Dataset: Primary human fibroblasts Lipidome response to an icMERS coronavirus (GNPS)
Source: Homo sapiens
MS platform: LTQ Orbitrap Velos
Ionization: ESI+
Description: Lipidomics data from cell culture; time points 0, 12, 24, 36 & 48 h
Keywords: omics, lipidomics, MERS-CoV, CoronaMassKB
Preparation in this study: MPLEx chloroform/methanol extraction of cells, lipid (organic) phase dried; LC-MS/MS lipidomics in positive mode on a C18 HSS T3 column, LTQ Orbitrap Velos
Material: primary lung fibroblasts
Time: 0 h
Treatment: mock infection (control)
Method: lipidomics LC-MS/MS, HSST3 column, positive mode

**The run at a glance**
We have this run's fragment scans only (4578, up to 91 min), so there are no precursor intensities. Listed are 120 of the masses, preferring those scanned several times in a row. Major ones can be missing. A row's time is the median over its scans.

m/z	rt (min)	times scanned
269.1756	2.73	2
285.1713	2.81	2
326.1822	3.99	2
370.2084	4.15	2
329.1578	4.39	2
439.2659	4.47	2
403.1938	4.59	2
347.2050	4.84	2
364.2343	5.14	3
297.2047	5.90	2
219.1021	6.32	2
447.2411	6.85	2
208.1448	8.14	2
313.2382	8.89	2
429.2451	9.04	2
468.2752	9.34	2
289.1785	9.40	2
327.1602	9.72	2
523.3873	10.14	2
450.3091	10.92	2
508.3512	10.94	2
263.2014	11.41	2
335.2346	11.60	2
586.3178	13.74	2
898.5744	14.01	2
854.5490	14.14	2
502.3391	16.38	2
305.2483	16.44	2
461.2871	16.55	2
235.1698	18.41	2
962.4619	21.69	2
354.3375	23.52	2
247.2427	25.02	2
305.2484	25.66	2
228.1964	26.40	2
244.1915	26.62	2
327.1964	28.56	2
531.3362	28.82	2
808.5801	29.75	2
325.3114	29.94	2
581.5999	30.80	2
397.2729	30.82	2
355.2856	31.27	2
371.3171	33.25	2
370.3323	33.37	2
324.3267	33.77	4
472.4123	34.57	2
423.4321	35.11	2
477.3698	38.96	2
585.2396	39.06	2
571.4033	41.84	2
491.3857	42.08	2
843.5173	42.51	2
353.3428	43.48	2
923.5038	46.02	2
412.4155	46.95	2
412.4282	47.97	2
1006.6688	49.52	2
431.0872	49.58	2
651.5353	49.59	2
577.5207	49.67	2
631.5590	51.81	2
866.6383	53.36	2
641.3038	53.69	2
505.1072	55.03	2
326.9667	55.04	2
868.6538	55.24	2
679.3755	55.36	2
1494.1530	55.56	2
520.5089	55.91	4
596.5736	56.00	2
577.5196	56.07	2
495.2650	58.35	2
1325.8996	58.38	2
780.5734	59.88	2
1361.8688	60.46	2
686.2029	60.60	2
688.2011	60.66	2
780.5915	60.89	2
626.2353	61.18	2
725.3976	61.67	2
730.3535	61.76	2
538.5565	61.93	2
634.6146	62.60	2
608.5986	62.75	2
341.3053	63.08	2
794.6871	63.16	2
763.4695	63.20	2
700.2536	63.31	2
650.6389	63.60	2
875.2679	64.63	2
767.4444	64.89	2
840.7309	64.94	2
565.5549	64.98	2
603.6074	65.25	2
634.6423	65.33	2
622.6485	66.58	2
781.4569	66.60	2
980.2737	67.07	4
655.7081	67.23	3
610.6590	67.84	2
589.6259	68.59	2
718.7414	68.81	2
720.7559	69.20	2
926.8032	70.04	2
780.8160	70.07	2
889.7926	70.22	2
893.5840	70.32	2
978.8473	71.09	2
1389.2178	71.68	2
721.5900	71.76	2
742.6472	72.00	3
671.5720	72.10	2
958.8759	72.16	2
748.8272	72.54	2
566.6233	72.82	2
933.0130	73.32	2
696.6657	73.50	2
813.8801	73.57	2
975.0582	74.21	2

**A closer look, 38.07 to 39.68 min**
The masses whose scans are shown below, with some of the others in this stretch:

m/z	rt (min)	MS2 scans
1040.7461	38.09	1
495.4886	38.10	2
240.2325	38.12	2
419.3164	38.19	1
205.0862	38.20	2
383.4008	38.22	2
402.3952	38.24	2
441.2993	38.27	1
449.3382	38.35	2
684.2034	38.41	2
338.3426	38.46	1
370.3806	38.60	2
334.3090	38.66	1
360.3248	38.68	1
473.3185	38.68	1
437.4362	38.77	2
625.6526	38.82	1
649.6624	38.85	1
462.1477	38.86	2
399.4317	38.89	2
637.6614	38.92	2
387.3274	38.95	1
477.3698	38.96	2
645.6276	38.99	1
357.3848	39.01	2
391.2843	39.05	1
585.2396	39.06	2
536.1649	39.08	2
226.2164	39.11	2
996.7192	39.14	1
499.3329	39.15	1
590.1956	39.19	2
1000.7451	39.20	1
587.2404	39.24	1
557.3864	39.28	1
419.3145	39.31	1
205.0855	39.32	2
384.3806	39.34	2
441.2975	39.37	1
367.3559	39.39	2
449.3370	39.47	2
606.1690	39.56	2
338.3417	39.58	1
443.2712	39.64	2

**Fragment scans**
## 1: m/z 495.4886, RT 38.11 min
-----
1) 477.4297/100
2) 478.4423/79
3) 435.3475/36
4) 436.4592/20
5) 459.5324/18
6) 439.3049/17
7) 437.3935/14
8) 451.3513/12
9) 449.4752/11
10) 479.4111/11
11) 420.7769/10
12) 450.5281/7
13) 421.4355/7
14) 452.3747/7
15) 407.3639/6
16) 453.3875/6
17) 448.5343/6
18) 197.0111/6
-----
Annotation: Ion formula probably C31H63N2O2+. This scan alone may not settle the call. Some main peaks are unassigned, so the spectrum may be mixed.

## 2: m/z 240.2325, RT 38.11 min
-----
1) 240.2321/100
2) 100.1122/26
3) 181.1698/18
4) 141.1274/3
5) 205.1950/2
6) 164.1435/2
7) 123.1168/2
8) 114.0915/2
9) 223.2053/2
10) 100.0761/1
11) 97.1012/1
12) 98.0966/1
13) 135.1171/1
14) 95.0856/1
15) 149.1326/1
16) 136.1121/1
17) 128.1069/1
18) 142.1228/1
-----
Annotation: Ion formula probably C15H30NO+. Confidence 0.64.
Fragment ions: 240.2321 C15H30NO+ (precursor); 223.2053 C15H27O+ loss of NH3; 205.1950 C15H25+ loss of H2O + NH3; 141.1274 C9H17O+ loss of C6H13N; 123.1168 C9H15+ loss of C6H15NO; 114.0915 C6H12NO+ loss of C9H18; 100.1122 C6H14N+ loss of C9H16O; 100.0761 C5H10NO+ loss of C10H20; 98.0966 C6H12N+ loss of C9H18O; 97.1012 C7H13+ loss of C8H17NO

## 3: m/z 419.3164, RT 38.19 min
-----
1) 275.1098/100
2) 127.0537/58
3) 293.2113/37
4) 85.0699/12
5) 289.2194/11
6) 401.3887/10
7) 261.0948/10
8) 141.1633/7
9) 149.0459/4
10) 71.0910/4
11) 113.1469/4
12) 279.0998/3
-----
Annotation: Ion formula probably C26H43O4+. This scan alone may not settle the call. Some main peaks are unassigned, so the spectrum may be mixed.

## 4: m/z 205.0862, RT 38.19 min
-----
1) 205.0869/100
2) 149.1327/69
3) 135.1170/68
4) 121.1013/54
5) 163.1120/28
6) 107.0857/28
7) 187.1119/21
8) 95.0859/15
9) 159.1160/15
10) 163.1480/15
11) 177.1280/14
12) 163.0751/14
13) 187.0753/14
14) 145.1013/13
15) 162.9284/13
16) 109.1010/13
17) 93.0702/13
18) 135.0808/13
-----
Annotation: Ion formula C12H13O3+; adduct and structure open. This scan alone may not settle the call.

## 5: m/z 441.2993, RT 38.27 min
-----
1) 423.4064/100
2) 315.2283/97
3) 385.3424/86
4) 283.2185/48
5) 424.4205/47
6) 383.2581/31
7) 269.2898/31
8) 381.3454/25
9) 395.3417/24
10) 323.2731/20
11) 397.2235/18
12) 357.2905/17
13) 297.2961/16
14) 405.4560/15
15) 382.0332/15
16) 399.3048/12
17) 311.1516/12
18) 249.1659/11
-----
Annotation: Ion formula probably C26H42NaO4+. This scan alone may not settle the call.

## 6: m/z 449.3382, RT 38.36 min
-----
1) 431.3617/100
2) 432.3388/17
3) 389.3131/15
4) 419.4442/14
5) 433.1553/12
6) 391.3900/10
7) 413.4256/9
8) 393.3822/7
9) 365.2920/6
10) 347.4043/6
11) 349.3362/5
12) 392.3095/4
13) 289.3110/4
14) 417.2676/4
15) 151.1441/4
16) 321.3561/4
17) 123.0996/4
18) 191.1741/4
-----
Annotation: Ion formula probably C26H45N2O4+. Some main peaks are unassigned, so the spectrum may be mixed.

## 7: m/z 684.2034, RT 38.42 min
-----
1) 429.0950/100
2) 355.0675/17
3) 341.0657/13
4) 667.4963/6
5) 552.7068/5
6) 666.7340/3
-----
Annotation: Likely siloxane background ion. This scan alone may not settle the call. Confidence 0.93.

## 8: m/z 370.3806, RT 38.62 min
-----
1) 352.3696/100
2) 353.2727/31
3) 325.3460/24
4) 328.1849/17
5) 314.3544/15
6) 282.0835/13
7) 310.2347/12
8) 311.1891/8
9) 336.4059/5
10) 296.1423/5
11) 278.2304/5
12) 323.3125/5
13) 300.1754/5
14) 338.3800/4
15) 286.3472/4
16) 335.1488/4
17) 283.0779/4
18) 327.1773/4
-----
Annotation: Ion formula probably C22H48N3O+. This scan alone may not settle the call. Confidence 0.77.
Fragment ions: 352.3696 C22H46N3+ loss of H2O; 314.3544 C19H44N3+ loss of C3H4O

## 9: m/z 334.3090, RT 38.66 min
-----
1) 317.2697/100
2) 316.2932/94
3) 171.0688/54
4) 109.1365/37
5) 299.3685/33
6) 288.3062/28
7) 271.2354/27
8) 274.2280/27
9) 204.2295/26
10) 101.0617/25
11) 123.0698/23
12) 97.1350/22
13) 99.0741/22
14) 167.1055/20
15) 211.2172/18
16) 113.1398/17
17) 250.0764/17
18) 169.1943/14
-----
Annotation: Ion formula probably C22H40NO+. This scan alone may not settle the call.

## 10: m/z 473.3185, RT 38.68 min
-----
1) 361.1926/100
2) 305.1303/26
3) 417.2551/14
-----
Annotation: Likely formula C29H45O3P ([M+H]+, ion C29H46O3P+). Confidence 0.76. Class: Benzene and substituted derivatives.
Fragment ions: 417.2551 C25H38O3P+ loss of C4H8; 361.1926 C21H30O3P+ loss of C8H16; 305.1303 C17H22O3P+ loss of C12H24

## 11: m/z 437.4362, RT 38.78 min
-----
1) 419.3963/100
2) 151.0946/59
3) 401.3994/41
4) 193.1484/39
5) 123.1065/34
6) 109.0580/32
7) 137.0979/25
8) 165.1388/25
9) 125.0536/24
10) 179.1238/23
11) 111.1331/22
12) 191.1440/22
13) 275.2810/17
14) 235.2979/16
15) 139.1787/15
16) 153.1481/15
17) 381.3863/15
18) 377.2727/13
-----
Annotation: Ion formula C29H57O2+; adduct and structure open. This scan alone may not settle the call. Some main peaks are unassigned, so the spectrum may be mixed.

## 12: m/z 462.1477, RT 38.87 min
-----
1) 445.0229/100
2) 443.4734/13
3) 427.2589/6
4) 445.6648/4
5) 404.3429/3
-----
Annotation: Ion formula probably C22H30ClNNaO4S+. This scan alone may not settle the call. Some main peaks are unassigned, so the spectrum may be mixed.

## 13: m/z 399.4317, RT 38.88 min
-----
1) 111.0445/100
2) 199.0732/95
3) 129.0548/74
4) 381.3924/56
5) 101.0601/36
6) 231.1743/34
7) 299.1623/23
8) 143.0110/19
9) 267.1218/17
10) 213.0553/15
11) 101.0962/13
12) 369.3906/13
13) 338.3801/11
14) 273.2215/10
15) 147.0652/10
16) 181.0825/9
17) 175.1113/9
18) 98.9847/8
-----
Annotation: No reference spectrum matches. No formula scored well.

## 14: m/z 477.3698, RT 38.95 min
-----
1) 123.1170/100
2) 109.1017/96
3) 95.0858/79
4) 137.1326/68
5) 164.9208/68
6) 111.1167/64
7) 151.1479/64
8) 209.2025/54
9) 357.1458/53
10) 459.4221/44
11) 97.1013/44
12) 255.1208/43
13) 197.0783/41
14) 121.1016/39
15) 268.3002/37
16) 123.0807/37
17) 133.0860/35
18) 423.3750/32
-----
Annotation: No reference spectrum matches. Formula candidates: C28H49N2O4+, score 0.26. Low-mass fragments fit 151.1479 C11H19+, 137.1326 C10H17+, 123.1170 C9H15+, 121.1016 C9H13+, 111.1167 C8H15+, 109.1017 C8H13+, 97.1013 C7H13+, 95.0858 C7H11+.

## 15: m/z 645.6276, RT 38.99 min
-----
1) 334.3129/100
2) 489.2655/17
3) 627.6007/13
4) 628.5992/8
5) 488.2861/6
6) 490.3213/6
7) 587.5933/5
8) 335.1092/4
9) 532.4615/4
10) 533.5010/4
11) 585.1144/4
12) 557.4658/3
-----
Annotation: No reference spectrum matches. Formula candidates: C42H81N2O2+, score 0.73. Assuming C42H81N2O2+: peaks explained: 628.5992 C42H78NO2+, 533.5010 C34H65N2O2+, 334.3129 C22H40NO+.

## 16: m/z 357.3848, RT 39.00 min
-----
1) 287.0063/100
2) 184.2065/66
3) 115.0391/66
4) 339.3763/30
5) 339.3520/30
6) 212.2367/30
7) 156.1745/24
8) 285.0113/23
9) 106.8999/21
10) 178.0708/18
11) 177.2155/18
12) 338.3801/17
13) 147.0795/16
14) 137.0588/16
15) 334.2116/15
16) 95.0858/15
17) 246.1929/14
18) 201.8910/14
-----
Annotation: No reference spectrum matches. No formula scored well. Low-mass fragments fit 156.1745 C10H22N+, 115.0391 C5H7O3+, 95.0858 C7H11+.

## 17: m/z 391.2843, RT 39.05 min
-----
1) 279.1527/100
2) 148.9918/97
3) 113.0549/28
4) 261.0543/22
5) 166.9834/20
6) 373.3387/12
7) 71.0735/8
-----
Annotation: Ion formula C24H39O4+; adduct and structure open. This scan alone may not settle the call. Some main peaks are unassigned, so the spectrum may be mixed.

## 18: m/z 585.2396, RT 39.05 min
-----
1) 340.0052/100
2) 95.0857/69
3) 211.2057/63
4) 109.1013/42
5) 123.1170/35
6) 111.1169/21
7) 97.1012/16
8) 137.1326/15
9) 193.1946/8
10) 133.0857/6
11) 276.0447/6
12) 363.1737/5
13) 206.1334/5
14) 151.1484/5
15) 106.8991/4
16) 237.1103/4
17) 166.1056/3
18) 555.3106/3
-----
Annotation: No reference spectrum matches. No formula scored well. Low-mass fragments fit 137.1326 C10H17+, 123.1170 C9H15+, 111.1169 C8H15+, 109.1013 C8H13+, 97.1012 C7H13+, 95.0857 C7H11+.

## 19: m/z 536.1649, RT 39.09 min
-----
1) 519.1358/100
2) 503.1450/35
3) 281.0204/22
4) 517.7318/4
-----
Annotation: Likely siloxane background ion. This scan alone may not settle the call. Confidence 0.93.

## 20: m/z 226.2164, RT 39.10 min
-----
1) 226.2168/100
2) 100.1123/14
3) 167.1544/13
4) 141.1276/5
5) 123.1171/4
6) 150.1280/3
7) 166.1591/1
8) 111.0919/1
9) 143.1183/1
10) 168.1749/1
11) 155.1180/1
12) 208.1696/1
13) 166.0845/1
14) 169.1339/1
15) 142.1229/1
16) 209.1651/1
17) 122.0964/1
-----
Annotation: Ion formula probably C14H28NO+. The call may need more than this one scan. Confidence 0.73.
Fragment ions: 226.2168 C14H28NO+ (precursor); 168.1749 C11H22N+ loss of C3H6O; 166.1591 C11H20N+ loss of C3H8O; 141.1276 C9H17O+ loss of C5H11N; 123.1171 C9H15+ loss of C5H13NO; 100.1123 C6H14N+ loss of C8H14O

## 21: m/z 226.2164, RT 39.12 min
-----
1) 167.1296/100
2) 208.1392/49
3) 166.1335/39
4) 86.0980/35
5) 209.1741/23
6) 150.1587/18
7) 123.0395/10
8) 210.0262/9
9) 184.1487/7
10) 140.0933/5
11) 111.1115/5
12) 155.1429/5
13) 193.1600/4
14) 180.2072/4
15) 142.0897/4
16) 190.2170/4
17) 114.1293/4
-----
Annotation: Ion formula probably C14H28NO+. Some main peaks are unassigned, so the spectrum may be mixed.

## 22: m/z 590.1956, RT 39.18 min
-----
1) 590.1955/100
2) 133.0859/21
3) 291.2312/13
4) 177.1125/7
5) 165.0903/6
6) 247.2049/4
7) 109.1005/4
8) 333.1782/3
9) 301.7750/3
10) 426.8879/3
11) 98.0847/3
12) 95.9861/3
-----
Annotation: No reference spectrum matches. No formula scored well.

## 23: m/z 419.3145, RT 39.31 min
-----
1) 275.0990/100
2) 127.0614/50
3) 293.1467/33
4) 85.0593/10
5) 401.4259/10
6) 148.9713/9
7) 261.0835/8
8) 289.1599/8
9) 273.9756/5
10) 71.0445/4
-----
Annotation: Ion formula probably C26H43O4+. This scan alone may not settle the call. Some main peaks are unassigned, so the spectrum may be mixed.

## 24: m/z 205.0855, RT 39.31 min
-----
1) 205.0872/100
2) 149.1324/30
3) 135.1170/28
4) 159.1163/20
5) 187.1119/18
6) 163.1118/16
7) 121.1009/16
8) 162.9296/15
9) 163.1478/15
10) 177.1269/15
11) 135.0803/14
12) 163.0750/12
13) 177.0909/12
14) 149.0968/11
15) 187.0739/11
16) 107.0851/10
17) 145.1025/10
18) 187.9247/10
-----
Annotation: Ion formula C12H13O3+; adduct and structure open. This scan alone may not settle the call.

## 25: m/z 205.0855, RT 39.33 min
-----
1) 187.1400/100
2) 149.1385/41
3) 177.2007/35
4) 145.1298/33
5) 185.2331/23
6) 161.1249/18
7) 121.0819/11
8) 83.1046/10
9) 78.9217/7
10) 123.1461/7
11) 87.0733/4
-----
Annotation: Ion formula probably C12H13O3+. This scan alone may not settle the call. Some main peaks are unassigned, so the spectrum may be mixed.

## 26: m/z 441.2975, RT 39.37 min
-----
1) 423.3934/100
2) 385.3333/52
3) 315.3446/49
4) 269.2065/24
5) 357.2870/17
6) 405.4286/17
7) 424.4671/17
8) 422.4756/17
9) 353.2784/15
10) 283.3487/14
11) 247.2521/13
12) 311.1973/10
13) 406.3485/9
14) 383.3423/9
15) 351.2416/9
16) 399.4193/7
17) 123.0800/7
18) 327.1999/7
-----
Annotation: Ion formula probably C26H42NaO4+. Another ion of the same compound would help confirm this.

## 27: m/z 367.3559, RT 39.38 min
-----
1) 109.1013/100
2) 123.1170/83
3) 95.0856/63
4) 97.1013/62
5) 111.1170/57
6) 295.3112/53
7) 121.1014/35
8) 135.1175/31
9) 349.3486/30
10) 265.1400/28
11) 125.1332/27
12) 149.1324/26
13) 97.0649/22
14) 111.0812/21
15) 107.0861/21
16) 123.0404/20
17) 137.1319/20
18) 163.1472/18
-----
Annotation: Ion formula probably C24H47O2+. Confidence 0.68.
Fragment ions: 349.3486 C24H45O+ loss of H2O; 163.1472 C12H19+; 149.1324 C11H17+; 137.1319 C10H17+; 135.1175 C10H15+; 125.1332 C9H17+; 123.1170 C9H15+; 121.1014 C9H13+; 111.1170 C8H15+; 111.0812 C7H11O+; 109.1013 C8H13+; 107.0861 C8H11+; 97.1013 C7H13+; 97.0649 C6H9O+; 95.0856 C7H11+

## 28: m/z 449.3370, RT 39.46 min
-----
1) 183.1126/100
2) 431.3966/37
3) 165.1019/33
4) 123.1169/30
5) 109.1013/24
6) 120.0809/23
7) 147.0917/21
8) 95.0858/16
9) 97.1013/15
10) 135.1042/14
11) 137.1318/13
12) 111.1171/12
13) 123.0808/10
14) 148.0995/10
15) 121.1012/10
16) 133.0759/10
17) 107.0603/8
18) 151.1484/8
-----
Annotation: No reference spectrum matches. No formula scored well. Low-mass fragments fit 151.1484 C11H19+, 147.0917 C9H11N2+, 133.0759 C8H9N2+, 123.1169 C9H15+, 121.1012 C9H13+, 120.0809 C8H10N+, 111.1171 C8H15+, 109.1013 C8H13+, 107.0603 C6H7N2+, 97.1013 C7H13+, 95.0858 C7H11+.

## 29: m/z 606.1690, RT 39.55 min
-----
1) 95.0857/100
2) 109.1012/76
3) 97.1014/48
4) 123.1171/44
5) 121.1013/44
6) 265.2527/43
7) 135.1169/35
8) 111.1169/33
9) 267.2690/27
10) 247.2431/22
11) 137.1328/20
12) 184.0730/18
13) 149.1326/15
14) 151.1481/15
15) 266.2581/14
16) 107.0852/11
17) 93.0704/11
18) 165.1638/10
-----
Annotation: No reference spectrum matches. No formula scored well. Low-mass fragments fit 165.1638 C12H21+, 151.1481 C11H19+, 149.1326 C11H17+, 137.1328 C10H17+, 135.1169 C10H15+, 123.1171 C9H15+, 121.1013 C9H13+, 111.1169 C8H15+, 109.1012 C8H13+, 107.0852 C8H11+, 97.1014 C7H13+, 95.0857 C7H11+, 93.0704 C7H9+.

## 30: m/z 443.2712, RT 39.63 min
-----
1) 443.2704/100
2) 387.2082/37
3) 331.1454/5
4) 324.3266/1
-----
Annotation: Ion formula probably C27H40O3P+. Confidence 0.67.
Fragment ions: 443.2704 C27H40O3P+ (precursor); 387.2082 C23H32O3P+ loss of C4H8; 331.1454 C19H24O3P+ loss of C8H16

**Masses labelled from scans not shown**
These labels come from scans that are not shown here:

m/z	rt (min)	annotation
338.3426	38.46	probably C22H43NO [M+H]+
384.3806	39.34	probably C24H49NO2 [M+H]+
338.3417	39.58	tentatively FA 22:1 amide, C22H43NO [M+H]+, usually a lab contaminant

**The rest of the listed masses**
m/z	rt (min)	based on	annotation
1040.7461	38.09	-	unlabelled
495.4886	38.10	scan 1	tentatively C31H63N2O2+ (the spectrum may be mixed)
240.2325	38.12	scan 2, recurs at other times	tentatively C15H30NO+ (perhaps background, or a peak's tail)
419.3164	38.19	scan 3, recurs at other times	tentatively C26H43O4+ (the spectrum may be mixed) (perhaps background, or a peak's tail)
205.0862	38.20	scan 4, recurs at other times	probably C12H13O3+ (perhaps background, or a peak's tail)
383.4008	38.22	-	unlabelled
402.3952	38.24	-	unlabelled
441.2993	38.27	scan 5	tentatively C26H42NaO4+
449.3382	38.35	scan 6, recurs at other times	tentatively C26H45N2O4+ (the spectrum may be mixed) (perhaps background, or a peak's tail)
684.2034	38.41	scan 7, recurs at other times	probably a siloxane background ion (perhaps background, or a peak's tail)
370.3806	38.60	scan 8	tentatively C22H48N3O+
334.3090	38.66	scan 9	tentatively C22H40NO+
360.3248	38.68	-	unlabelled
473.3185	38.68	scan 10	probably C29H45O3P [M+H]+
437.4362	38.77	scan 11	probably C29H57O2+ (the spectrum may be mixed)
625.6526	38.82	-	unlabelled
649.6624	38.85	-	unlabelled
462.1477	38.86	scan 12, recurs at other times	tentatively C22H30ClNNaO4S+ (the spectrum may be mixed) (perhaps background, or a peak's tail)
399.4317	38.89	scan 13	unlabelled
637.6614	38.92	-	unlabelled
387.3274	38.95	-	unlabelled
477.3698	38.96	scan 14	unlabelled
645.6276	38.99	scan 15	unlabelled
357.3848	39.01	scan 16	unlabelled
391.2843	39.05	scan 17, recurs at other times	probably C24H39O4+ (the spectrum may be mixed) (perhaps background, or a peak's tail)
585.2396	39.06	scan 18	unlabelled
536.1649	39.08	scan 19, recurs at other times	probably a siloxane background ion (perhaps background, or a peak's tail)
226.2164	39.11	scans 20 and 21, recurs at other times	tentatively C14H28NO+ (perhaps background, or a peak's tail)
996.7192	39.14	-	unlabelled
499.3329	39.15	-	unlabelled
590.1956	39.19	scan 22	unlabelled
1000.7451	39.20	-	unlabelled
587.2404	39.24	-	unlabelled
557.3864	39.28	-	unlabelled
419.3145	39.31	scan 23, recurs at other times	tentatively C26H43O4+ (the spectrum may be mixed) (perhaps background, or a peak's tail)
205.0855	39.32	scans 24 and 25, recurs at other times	probably C12H13O3+ (perhaps background, or a peak's tail)
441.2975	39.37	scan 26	tentatively C26H42NaO4+
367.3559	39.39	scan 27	tentatively C24H47O2+
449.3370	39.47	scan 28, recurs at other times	unlabelled (perhaps background, or a peak's tail)
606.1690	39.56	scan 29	unlabelled
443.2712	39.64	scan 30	tentatively C27H40O3P+